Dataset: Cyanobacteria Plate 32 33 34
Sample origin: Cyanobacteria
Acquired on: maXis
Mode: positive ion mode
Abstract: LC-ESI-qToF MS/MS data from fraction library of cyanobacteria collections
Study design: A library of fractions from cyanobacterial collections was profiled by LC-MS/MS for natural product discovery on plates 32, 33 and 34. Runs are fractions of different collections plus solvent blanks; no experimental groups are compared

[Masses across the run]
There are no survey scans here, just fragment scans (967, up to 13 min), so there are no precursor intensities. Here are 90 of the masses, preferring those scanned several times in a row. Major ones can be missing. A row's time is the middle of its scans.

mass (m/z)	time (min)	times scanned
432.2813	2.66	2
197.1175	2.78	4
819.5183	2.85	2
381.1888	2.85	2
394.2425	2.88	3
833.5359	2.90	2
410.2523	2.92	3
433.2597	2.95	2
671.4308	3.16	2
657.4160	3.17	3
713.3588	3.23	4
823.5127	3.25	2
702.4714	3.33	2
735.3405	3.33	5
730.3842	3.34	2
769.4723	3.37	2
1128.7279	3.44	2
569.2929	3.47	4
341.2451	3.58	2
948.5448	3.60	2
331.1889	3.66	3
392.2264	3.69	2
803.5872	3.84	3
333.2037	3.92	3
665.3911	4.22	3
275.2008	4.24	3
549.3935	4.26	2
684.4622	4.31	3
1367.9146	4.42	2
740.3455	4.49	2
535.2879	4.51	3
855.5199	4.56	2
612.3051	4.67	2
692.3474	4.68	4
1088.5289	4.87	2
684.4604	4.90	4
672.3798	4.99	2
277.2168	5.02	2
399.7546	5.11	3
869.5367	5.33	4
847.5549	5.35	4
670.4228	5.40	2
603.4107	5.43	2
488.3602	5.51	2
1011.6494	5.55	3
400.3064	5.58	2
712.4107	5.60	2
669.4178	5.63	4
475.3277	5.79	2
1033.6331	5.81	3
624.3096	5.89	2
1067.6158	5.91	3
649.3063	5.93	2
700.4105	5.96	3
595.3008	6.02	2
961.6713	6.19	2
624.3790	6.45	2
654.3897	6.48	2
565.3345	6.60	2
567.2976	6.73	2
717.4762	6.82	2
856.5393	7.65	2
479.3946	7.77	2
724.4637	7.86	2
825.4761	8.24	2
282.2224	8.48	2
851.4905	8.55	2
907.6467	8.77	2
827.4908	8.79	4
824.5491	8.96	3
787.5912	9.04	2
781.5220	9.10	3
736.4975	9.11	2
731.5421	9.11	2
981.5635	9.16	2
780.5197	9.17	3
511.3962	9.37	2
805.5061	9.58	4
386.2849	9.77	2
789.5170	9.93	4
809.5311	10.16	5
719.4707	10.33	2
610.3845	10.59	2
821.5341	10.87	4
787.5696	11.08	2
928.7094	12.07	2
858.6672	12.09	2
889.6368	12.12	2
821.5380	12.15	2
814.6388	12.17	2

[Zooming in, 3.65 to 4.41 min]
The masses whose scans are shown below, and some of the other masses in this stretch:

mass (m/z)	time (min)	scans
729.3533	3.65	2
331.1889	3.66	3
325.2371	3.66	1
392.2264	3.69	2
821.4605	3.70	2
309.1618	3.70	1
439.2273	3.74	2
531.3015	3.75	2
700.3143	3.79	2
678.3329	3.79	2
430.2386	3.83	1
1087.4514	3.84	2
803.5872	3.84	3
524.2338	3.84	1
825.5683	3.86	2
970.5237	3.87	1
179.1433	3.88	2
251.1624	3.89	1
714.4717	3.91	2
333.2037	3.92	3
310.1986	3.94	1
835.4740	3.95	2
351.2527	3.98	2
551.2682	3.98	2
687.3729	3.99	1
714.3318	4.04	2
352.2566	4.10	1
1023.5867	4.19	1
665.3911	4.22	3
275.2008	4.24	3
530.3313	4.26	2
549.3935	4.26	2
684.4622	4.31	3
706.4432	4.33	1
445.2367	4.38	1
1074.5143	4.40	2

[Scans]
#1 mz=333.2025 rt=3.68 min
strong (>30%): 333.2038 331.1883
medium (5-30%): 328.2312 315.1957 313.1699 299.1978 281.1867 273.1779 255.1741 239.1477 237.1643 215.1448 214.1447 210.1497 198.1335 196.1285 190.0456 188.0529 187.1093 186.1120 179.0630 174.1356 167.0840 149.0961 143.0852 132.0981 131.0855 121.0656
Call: Ion formula probably C18H30NaO4+. A better scan would help confirm this.

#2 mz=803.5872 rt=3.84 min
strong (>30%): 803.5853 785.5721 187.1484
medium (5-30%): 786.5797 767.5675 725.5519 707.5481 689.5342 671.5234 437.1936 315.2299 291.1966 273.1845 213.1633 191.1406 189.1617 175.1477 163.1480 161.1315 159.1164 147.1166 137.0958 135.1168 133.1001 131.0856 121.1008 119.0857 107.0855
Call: Losses from the precursor: H2O to 785.5721, 2 H2O to 767.5675. Fragments with one fitting formula: 163.1480 C12H19+, 159.1164 C12H15+, 147.1166 C11H15+, 135.1168 C10H15+, 131.0856 C10H11+, 121.1008 C9H13+, 119.0857 C9H11+, 107.0855 C8H11+. Formula: undetermined. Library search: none.

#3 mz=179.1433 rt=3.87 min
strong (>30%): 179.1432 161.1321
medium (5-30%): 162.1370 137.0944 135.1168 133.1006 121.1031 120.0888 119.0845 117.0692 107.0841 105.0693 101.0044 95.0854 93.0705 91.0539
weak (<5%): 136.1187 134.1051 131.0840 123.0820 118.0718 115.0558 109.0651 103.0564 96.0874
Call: Composition C12H19O+; not identified further.
Peaks: 179.1432 precursor | 161.1321 C12H17+ (loss of H2O) | 135.1168 C10H15+ (loss of C2H4O) | 133.1006 C10H13+ (loss of C2H6O) | 119.0845 C9H11+ (loss of C3H8O) | 117.0692 C9H9+ | 105.0693 C8H9+ (loss of C4H10O) | 95.0854 C7H11+ (loss of C5H8O) | 93.0705 C7H9+ (loss of C5H10O) | 91.0539 C7H7+ (loss of C5H12O)

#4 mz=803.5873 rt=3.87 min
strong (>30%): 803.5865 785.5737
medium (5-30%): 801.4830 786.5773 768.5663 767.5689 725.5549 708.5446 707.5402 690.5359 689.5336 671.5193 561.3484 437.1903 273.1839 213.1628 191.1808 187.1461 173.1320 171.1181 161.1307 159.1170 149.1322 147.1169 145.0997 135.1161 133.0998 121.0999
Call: Losses from the precursor: H2O to 785.5737. Fragments with one fitting formula: 173.1320 C13H17+, 159.1170 C12H15+, 149.1322 C11H17+, 147.1169 C11H15+, 135.1161 C10H15+. Formula: undetermined. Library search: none.

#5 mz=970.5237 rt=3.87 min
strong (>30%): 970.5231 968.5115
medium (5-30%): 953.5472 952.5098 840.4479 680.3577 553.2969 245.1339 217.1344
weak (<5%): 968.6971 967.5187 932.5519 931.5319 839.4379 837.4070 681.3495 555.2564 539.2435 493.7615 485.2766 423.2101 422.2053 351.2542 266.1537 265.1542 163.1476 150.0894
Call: Losses from the precursor: H2O to 952.5098. Fragments with one fitting formula: 163.1476 C12H19+. Formula: undetermined. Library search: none.

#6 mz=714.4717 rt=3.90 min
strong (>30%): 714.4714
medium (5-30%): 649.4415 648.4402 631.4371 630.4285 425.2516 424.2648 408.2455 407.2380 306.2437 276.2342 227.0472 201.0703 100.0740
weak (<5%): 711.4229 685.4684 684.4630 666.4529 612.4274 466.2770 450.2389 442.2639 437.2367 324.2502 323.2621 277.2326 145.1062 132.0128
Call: Losses from the precursor: CH2O to 684.4630. Formula: undetermined. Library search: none.

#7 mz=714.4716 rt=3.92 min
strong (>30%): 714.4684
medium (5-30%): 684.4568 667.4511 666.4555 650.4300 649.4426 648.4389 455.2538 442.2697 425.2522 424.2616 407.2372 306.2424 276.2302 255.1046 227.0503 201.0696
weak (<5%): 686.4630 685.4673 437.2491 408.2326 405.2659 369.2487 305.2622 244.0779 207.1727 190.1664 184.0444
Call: Losses from the precursor: CH2O to 684.4568. Formula: undetermined. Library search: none.

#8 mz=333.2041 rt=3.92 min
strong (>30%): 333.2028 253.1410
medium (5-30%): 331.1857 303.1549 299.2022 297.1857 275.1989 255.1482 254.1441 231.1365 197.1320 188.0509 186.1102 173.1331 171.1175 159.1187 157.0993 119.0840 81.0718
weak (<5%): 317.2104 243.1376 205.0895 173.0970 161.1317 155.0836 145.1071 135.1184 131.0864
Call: Ion formula probably C18H30NaO4+. Class: Fatty Acyls.
Peaks: 333.2028 precursor | 303.1549 C16H24NaO4+ (loss of C2H6) | 253.1410 C12H22NaO4+ (loss of C6H8) | 197.1320 C15H17+ | 173.1331 C13H17+ | 173.0970 C12H13O+ | 171.1175 C13H15+

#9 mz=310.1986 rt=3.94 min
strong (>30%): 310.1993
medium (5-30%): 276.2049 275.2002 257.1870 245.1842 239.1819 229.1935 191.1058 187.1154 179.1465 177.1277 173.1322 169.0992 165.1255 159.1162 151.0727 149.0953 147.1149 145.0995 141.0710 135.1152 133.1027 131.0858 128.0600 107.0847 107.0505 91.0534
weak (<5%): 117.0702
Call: Ion formula probably C15H29NNaO4+. This ion alone may not settle the call.
Peaks: 310.1993 precursor | 191.1058 C12H15O2+ | 177.1277 C12H17O+ | 173.1322 C13H17+ | 165.1255 C9H18NaO+ (loss of C6H11NO3) | 159.1162 C12H15+ | 151.0727 C7H12NaO2+ (loss of C8H17NO2) | 149.0953 C10H13O+ | 131.0858 C10H11+ | 117.0702 C9H9+ | 107.0847 C8H11+ | 91.0534 C7H7+

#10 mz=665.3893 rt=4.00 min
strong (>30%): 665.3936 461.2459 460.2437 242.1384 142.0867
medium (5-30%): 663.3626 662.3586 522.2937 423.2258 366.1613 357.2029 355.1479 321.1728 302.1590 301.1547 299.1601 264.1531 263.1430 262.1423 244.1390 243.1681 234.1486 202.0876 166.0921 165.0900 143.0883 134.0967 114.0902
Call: Fragments with one fitting formula: 142.0867 C7H12NO2+, 134.0967 C9H12N+. Formula: undetermined. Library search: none.

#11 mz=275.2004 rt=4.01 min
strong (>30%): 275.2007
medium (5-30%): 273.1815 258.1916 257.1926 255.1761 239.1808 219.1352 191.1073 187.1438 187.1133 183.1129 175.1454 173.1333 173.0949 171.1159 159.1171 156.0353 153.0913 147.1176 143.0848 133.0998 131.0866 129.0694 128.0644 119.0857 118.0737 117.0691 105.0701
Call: Composition C18H27O2+; not identified further.

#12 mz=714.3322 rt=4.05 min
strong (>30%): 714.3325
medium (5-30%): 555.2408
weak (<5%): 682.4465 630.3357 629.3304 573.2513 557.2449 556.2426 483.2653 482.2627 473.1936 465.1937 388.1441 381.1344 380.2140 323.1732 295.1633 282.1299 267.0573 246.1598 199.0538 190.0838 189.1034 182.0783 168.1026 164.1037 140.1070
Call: Ion C37H49N5NaO6S+, likely [M+Na]+ of C37H49N5O6S; structure open.
Peaks: 714.3325 precursor | 246.1598 C14H20N3O+ | 190.0838 C9H13NNaO2+ | 189.1034 C11H13N2O+ | 168.1026 C9H14NO2+ | 140.1070 C8H14NO+

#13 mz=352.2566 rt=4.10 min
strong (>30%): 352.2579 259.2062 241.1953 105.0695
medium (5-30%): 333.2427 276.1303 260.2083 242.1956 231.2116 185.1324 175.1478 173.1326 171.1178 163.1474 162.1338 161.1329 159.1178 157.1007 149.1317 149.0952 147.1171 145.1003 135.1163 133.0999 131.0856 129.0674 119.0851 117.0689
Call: Ion formula probably C21H35O4+. What was isolated is the M+1 isotope of that ion.

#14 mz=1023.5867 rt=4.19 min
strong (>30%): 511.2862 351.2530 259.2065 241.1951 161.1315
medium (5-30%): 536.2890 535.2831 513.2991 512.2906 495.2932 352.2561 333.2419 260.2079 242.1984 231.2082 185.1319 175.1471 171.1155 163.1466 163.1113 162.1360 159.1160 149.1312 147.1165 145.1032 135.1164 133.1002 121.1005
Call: Fragments with one fitting formula: 147.1165 C11H15+, 135.1164 C10H15+, 121.1005 C9H13+. Formula: undetermined. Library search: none.

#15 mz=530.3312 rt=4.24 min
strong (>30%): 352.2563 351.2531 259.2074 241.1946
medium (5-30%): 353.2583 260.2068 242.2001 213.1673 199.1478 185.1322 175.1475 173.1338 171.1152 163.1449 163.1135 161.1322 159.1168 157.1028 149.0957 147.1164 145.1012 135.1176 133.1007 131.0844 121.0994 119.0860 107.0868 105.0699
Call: Ion C27H48NO9+, likely [M+NH4]+ of C27H44O9; structure open.
Peaks: 351.2531 C21H35O4+ (loss of C6H13NO5) | 241.1946 C18H25+ | 199.1478 C15H19+ | 185.1322 C14H17+ | 175.1475 C13H19+ | 161.1322 C12H17+ | 159.1168 C12H15+ | 149.0957 C10H13O+ | 147.1164 C11H15+ | 145.1012 C11H13+ | 135.1176 C10H15+ | 133.1007 C10H13+ | 131.0844 C10H11+ | 119.0860 C9H11+ | 105.0699 C8H9+

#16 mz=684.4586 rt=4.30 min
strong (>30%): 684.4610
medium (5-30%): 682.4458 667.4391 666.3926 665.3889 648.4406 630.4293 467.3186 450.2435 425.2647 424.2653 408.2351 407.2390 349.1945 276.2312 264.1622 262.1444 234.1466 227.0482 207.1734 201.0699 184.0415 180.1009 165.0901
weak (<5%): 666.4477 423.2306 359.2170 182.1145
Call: Losses from the precursor: H2O to 666.4477, 3 H2O to 630.4293. Formula: undetermined. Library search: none.

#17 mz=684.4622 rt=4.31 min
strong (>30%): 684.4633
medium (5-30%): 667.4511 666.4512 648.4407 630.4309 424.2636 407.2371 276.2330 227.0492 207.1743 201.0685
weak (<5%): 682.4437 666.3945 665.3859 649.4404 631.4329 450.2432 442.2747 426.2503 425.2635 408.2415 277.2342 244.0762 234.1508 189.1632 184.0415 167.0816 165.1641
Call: Losses from the precursor: H2O to 666.4512, 2 H2O to 648.4407, 3 H2O to 630.4309. Fragments with one fitting formula: 165.1641 C12H21+. Formula: undetermined. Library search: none.

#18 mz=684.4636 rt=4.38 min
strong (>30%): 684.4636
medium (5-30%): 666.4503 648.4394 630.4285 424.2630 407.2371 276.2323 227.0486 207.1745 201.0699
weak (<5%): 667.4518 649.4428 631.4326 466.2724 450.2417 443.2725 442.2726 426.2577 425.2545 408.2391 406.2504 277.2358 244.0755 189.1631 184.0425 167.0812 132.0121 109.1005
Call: Losses from the precursor: H2O to 666.4503, 2 H2O to 648.4394, 3 H2O to 630.4285. Fragments with one fitting formula: 109.1005 C8H13+. Formula: undetermined. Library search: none.

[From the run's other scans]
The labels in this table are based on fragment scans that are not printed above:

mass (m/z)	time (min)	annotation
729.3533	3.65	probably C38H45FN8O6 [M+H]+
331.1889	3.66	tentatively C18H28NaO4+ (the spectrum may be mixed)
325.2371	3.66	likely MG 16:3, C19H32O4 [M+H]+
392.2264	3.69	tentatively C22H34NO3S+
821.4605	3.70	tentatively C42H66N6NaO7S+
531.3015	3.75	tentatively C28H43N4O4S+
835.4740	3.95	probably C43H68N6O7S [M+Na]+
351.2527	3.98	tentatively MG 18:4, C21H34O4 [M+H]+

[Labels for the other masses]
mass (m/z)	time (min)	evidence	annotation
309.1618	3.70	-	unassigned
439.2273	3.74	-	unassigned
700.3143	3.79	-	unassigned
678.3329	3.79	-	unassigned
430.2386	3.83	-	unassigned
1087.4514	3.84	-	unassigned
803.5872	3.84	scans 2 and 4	unassigned
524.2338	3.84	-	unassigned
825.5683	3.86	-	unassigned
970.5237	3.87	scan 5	unassigned
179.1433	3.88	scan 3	C12H19O+
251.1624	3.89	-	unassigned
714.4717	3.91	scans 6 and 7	unassigned
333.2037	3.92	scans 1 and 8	tentatively C18H30NaO4+
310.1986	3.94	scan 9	tentatively C15H29NNaO4+
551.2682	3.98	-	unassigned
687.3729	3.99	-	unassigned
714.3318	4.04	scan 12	probably C37H49N5O6S [M+Na]+
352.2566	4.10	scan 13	perhaps an isotope peak of C21H35O4+
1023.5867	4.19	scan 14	unassigned
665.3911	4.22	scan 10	unassigned
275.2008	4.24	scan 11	probably C18H27O2+
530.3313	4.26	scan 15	probably C27H44O9 [M+NH4]+
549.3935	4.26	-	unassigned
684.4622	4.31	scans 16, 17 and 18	unassigned
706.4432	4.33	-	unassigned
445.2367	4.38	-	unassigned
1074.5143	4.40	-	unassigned